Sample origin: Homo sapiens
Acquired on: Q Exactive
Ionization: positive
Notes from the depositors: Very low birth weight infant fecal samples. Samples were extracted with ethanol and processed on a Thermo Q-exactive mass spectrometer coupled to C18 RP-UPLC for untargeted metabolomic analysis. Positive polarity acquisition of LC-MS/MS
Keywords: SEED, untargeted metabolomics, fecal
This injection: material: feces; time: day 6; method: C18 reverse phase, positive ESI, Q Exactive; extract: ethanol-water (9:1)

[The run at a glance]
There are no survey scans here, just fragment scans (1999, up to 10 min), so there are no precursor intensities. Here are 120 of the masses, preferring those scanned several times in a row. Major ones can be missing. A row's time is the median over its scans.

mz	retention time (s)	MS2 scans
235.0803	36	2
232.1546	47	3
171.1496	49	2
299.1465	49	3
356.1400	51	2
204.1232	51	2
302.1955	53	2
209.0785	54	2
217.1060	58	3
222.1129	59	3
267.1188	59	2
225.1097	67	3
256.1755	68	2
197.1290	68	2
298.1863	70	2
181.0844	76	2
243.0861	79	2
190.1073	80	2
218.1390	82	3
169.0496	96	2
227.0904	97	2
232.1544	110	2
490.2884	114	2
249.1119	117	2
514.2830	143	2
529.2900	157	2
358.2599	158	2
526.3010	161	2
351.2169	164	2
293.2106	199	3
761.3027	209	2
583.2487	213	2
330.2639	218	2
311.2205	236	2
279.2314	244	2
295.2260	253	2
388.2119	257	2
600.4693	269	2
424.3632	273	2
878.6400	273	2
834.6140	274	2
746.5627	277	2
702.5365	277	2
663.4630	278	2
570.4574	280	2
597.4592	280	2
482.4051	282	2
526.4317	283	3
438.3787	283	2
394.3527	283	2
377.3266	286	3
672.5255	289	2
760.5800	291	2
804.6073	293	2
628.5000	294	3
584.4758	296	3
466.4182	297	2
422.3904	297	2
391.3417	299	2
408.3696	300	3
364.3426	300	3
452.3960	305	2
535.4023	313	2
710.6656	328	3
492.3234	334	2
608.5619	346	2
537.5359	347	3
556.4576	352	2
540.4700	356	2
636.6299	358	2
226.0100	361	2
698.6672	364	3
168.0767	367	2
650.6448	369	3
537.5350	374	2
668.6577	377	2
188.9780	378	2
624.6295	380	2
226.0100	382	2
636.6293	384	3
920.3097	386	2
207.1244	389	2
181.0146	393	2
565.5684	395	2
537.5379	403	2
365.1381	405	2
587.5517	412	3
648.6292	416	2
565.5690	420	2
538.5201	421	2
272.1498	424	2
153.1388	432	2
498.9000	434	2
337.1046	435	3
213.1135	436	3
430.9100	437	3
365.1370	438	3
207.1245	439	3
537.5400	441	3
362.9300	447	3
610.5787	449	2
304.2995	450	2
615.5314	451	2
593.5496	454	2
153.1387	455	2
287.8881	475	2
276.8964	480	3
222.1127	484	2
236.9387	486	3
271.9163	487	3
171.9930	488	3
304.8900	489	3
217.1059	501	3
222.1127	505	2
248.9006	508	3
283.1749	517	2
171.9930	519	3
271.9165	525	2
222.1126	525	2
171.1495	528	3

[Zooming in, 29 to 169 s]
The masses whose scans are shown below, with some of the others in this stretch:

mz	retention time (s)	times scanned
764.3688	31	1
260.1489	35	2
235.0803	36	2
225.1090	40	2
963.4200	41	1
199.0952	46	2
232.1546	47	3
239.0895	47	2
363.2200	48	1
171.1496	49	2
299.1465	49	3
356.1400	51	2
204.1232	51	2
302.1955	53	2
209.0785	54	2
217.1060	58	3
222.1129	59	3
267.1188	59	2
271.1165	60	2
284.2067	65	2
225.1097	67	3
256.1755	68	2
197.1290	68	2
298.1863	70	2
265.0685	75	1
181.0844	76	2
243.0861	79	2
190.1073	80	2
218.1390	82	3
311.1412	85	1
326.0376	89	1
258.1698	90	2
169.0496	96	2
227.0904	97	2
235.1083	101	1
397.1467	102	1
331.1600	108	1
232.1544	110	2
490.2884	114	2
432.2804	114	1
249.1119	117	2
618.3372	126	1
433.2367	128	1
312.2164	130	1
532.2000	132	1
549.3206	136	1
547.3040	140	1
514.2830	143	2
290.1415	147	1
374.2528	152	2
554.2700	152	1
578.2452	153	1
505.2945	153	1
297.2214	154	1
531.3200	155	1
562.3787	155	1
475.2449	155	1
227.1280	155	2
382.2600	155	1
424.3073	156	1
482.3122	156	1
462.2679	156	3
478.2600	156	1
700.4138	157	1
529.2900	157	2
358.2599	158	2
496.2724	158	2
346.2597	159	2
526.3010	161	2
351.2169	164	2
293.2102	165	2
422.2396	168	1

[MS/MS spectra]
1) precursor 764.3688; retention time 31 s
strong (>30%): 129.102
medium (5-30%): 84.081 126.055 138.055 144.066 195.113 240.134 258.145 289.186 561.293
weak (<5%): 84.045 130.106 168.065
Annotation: Low-mass fragments fit 144.066 C6H10NO3+, 126.055 C6H8NO2+, 84.081 C5H10N+.

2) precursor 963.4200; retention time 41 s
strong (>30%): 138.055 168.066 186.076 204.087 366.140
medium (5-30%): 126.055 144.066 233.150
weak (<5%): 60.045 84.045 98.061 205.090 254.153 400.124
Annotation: Low-mass fragments fit 144.066 C6H10NO3+, 126.055 C6H8NO2+.

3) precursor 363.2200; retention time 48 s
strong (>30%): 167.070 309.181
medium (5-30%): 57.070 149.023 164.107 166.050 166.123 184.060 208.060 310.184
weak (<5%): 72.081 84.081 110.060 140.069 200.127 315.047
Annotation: Low-mass fragments fit 166.123 C10H16NO+, 57.070 C4H9+.

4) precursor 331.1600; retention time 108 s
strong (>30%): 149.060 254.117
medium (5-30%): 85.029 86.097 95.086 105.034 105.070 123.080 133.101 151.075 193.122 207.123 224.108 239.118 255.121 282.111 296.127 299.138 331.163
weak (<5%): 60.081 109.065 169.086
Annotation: Low-mass fragments fit 105.070 C8H9+, 95.086 C7H11+, 86.097 C5H12N+, 85.029 C4H5O2+.

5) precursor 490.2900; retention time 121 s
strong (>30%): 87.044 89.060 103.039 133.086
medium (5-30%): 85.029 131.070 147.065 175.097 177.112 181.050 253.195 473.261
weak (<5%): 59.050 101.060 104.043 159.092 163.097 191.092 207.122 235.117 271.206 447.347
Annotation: Formula candidates: C26H40N3O6+, score 0.46; C22H46NNaO7P+, score 0.41. Low-mass fragments fit 103.039 C4H7O3+, 89.060 C4H9O2+, 87.044 C4H7O2+, 85.029 C4H5O2+.

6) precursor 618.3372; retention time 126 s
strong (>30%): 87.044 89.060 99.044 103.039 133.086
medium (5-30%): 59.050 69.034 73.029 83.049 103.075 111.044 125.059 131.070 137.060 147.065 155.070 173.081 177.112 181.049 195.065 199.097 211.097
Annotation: Fragment formulas: 103.039 C4H7O3+, 89.060 C4H9O2+. Likely formula C26H48O15 ([M+NH4]+, ion C26H52NO15+). Likely class: Furofurans.

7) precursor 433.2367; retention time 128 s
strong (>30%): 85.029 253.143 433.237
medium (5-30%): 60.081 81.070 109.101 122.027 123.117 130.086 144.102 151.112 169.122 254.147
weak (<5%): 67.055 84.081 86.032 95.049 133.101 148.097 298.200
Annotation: Peaks explained: 253.143 C14H21O4+, 130.086 C6H12NO2+, 85.029 C4H5O2+. Likely formula C20H36N2O6S ([M+H]+, ion C20H37N2O6S+).
Chance of each structure for C20H36N2O6S [M+H]+:
CCCCCC=CC(CC(=O)OC(CC(=O)[O-])C[N+](C)(C)C)SCC(N)C(=O)O (in silico), p=0.14
CCCCCC=CC(CC(=O)OC(CCC(=O)[O-])[N+](C)(C)C)SCC(N)C(=O)O (in silico), p=0.03
none of these, p=0.83

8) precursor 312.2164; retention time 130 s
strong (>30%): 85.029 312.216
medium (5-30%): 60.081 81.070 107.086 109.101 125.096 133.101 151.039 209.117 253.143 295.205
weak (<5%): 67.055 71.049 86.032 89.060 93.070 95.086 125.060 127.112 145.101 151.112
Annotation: Fragments are those of a acylcarnitine. Mass fits CAR 10:2, C17H29NO4, as [M+H]+. Double-bond position and branching are not determined.

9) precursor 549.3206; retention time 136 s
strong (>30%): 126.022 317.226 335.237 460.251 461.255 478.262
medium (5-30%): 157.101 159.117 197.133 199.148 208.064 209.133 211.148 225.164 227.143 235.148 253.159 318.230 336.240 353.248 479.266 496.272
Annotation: Formula candidates: C26H49N2O8S+, score 0.30. Low-mass fragments fit 159.117 C12H15+, 157.101 C12H13+.

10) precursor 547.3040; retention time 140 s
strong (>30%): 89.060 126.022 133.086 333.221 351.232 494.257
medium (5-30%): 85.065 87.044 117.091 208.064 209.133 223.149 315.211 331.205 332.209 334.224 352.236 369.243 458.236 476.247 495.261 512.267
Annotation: Likely formula C26H43NO8S ([M+NH4]+, ion C26H47N2O8S+). Likely class: Steroids and steroid derivatives.
Chance of each structure for C26H43NO8S [M+NH4]+:
CC(C=CC(=O)NCCS(=O)(=O)O)C1CCC2C3C(O)C(O)C4CC(O)CCC4(C)C3CC(O)C12C, p=0.22
none of these, p=0.78

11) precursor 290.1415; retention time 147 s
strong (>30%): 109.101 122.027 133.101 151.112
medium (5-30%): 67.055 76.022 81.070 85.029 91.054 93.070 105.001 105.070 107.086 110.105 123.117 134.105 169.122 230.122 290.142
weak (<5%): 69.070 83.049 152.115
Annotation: Likely formula C13H23NO4S ([M+H]+, ion C13H24NO4S+). Likely class: Carboxylic acids and derivatives.

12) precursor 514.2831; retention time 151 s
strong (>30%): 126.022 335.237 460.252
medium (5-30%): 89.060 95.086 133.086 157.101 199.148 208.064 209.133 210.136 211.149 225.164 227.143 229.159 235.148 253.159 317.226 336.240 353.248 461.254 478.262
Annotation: Assigned ions: 460.252 C26H38NO4S+, 335.237 C24H31O+, 126.022 C2H8NO3S+. [M+H]+ of C26H43NO7S; best candidate, uncertain: 7-oxo-taurodeoxycholate, CC(CCC(=O)NCCS(=O)(=O)O)C1CCC2C3C(=O)CC4CC(O)CCC4(C)C3CC(O)C12C. Likely class: Steroids and steroid derivatives.
Chance of each structure for C26H43NO7S [M+H]+:
7-oxo-taurodeoxycholate, CC(CCC(=O)NCCS(=O)(=O)O)C1CCC2C3C(=O)CC4CC(O)CCC4(C)C3CC(O)C12C, p=0.52
none of these, p=0.48

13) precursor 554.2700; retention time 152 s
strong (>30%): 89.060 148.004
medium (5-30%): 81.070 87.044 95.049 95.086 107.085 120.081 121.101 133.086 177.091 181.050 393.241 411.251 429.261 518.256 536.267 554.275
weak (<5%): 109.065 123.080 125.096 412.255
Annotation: Formula candidates: C22H46NNaO11P+, score 0.09. Low-mass fragments fit 120.081 C8H10N+, 107.085 C8H11+, 95.086 C7H11+, 89.060 C4H9O2+, 87.044 C4H7O2+.

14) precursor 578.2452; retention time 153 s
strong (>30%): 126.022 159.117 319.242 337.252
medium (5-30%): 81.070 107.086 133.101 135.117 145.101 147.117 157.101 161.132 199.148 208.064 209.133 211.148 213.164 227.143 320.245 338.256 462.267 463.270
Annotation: Assigned product ions: 337.252 C24H33O+, 319.242 C24H31+, 227.143 C16H19O+, 209.133 C16H17+, 159.117 C12H15+, 126.022 C2H8NO3S+. [M+H-H2O]+ of C26H45NO10S2; a weak lead is 3-Sulfocholyltaurine, CC(CCC(=O)NCCS(=O)(=O)O)C1CCC2C3C(O)CC4CC(OS(=O)(=O)O)CCC4(C)C3CC(O)C12C or something close to it. Likely class: Steroids and steroid derivatives.
Chance of each structure:
3-Sulfocholyltaurine, CC(CCC(=O)NCCS(=O)(=O)O)C1CCC2C3C(O)CC4CC(OS(=O)(=O)O)CCC4(C)C3CC(O)C12C as [M+H-H2O]+, p=0.20
CC(CCC(=O)NCCS(=O)(=O)O)C1CCC2C3C(OS(=O)(=O)O)CC4CC(O)CCC4(C)C3CC(O)C12C as [M+H-H2O]+, p=0.07
CC(CCC(=O)NCCS(=O)(=O)O)C1CCC2C3C(O)C=C4CC(OS(=O)(=O)O)CCC4(C)C3CCC12C as [M+H]+, p=0.06
none of these, p=0.67

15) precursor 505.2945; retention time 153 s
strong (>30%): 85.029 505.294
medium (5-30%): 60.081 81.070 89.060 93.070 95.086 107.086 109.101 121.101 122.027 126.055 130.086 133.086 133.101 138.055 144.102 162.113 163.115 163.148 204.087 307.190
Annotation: Formula candidates: C24H45N2O7S+, score 0.18. Low-mass fragments fit 121.101 C9H13+, 89.060 C4H9O2+, 85.029 C4H5O2+, 81.070 C6H9+, 60.081 C3H10N+.

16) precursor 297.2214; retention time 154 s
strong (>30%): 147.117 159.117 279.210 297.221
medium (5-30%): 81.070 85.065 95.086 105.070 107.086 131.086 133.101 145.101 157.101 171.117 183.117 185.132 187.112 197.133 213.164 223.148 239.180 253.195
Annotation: Fragments: 279.210 C21H27+, 239.180 C18H23+, 159.117 C12H15+, 157.101 C12H13+, 147.117 C11H15+, 145.101 C11H13+. Level 3: related to the [M+H-H2O]+ ion of pregnenolone, CC(=O)C1CCC2C3CC=C4CC(O)CCC4(C)C3CCC12C, with -H2 (-2.0157 Da). That gives C21H29O+. The link is tentative.

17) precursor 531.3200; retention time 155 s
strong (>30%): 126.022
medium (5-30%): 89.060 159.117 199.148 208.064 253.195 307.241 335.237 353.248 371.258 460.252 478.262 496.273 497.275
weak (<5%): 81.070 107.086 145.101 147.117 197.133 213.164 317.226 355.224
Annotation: Low-mass fragments fit 159.117 C12H15+, 89.060 C4H9O2+.

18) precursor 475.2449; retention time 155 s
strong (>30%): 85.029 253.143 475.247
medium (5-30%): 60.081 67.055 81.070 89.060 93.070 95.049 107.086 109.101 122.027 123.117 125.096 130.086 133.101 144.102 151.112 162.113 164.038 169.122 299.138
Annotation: Fragment formulas: 253.143 C14H21O4+, 122.027 C3H8NO2S+, 85.029 C4H5O2+, 60.081 C3H10N+. Likely formula C22H38N2O7S ([M+H]+, ion C22H39N2O7S+).
Chance of each structure for C22H38N2O7S [M+H]+:
CCCCCC=CC(CC(=O)OC(CC(=O)[O-])C[N+](C)(C)C)SCC(NC(C)=O)C(=O)O (in silico), p=0.15
none of these, p=0.85

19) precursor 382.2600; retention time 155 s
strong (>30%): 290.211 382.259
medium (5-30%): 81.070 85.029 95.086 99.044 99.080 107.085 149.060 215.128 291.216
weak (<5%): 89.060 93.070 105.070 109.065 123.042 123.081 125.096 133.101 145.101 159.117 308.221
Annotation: Peaks explained: 290.211 C18H28NO2+, 215.128 C11H19O4+, 149.060 C9H9O2+, 99.044 C5H7O2+, 85.029 C4H5O2+, 81.070 C6H9+. Ion formula probably C21H36NO5+.

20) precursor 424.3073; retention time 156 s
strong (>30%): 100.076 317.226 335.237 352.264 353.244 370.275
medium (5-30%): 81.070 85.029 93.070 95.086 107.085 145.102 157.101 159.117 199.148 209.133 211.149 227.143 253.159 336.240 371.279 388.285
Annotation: Peaks explained: 370.275 C24H36NO2+, 335.237 C24H31O+, 100.076 C5H10NO+. Likely formula C24H41NO5 ([M+H]+, ion C24H42NO5+). Likely class: Steroids and steroid derivatives.
Chance of each structure:
CC(CCC(N)=O)C1CCC2C3C(O)C(O)C4CC(O)CCC4(C)C3CC(O)C12C as [M+H]+ (in silico), p=0.06
7-Ketodeoxycholic acid, CC(CCC(=O)O)C1CCC2C3C(=O)CC4CC(O)CCC4(C)C3CC(O)C12C as [M+NH4]+, p=0.04
CC(CCC(=O)O)C1CCC2C3C(CC(O)C12C)C1(C)CCC(O)CC1CC3(N)O as [M+H]+, p=0.03
none of these, p=0.87

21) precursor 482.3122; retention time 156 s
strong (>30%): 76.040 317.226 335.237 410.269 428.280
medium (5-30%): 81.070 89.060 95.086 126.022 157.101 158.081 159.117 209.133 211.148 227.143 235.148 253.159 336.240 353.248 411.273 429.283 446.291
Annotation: Assigned product ions: 428.280 C26H38NO4+, 410.269 C26H36NO3+, 353.248 C24H33O2+, 335.237 C24H31O+, 317.226 C24H29+, 76.040 C2H6NO2+. Likely formula C26H43NO7 ([M+H]+, ion C26H44NO7+). Likely class: Steroids and steroid derivatives.

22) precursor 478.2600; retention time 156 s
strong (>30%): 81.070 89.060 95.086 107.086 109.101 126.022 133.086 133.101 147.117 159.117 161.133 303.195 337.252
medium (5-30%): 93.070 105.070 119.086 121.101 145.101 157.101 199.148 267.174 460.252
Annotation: Ion formula probably C26H40NO5S+. Possibly formed in the source.

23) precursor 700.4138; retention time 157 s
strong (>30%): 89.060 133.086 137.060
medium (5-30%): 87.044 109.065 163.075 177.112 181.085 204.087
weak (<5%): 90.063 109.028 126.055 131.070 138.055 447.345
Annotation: Low-mass fragments fit 109.065 C7H9O+, 89.060 C4H9O2+, 87.044 C4H7O2+.

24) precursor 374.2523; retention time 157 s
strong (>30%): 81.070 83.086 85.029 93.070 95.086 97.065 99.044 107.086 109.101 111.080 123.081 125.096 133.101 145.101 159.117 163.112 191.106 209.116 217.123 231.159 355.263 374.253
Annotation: Likely formula C19H32O6 ([M+NH4]+, ion C19H36NO6+). This scan alone may not settle the call.

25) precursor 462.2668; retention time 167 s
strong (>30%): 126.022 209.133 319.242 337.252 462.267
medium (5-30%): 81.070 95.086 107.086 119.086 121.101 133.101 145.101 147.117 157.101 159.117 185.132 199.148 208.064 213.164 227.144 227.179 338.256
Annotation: Ion formula probably C26H40NO4S+.

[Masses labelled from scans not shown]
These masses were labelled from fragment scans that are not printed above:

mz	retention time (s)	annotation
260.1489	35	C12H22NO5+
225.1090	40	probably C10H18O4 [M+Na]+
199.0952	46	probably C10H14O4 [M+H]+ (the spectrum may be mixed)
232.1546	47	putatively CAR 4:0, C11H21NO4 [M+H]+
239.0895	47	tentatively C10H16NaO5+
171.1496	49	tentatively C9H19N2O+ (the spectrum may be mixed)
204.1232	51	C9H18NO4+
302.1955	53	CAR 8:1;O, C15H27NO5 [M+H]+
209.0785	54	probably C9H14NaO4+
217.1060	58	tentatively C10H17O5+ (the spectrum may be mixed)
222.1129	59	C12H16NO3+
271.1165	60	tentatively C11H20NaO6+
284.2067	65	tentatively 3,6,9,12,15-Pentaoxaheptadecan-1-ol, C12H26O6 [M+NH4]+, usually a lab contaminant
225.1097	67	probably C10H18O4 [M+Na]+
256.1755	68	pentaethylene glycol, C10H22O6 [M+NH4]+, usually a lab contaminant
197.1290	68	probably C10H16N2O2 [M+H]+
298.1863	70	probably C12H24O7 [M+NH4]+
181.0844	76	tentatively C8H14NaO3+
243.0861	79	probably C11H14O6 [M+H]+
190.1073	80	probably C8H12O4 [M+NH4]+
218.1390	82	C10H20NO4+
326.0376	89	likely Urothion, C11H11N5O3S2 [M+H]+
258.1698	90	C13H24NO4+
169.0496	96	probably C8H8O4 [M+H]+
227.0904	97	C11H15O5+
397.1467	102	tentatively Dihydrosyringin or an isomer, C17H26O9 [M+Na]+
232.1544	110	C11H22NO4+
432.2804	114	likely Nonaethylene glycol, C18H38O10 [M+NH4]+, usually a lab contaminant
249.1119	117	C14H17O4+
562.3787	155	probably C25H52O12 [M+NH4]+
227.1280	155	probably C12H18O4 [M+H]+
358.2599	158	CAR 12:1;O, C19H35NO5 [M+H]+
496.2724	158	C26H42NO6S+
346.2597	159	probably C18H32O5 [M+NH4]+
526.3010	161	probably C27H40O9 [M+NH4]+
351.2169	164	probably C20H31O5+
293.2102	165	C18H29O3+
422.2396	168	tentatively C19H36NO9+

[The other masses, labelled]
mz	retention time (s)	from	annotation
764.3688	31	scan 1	unlabelled
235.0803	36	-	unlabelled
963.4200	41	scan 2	unlabelled
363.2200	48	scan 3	unlabelled
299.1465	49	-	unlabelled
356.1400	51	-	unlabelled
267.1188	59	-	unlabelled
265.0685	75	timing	probably [M+Na]+ of the molecule that gives 243.0861 (C11H14O6)
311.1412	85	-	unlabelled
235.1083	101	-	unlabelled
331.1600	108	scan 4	unlabelled
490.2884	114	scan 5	unlabelled
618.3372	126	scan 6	probably C26H48O15 [M+NH4]+
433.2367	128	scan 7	probably C20H36N2O6S [M+H]+
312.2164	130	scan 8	CAR 10:2, C17H29NO4 [M+H]+
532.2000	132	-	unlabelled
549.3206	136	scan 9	unlabelled
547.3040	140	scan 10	probably C26H43NO8S [M+NH4]+
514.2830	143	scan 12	tentatively 7-oxo-taurodeoxycholate, C26H43NO7S [M+H]+
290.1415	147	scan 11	probably C13H23NO4S [M+H]+
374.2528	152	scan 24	probably C19H32O6 [M+NH4]+
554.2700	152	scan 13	unlabelled
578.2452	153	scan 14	tentatively 3-Sulfocholyltaurine or an isomer, C26H45NO10S2 [M+H-H2O]+
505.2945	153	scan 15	unlabelled
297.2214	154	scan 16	C21H29O+
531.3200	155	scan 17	unlabelled
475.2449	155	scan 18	probably C22H38N2O7S [M+H]+
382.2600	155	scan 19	tentatively C21H36NO5+
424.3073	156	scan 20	probably C24H41NO5 [M+H]+
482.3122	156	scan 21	probably C26H43NO7 [M+H]+
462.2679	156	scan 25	tentatively C26H40NO4S+
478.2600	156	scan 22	tentatively C26H40NO5S+
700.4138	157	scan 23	unlabelled
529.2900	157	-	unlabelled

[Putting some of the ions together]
- At 79 s, 2 masses probably come from one molecule, C11H14O6: 243.0861 [M+H]+ and 265.0685 [M+Na]+.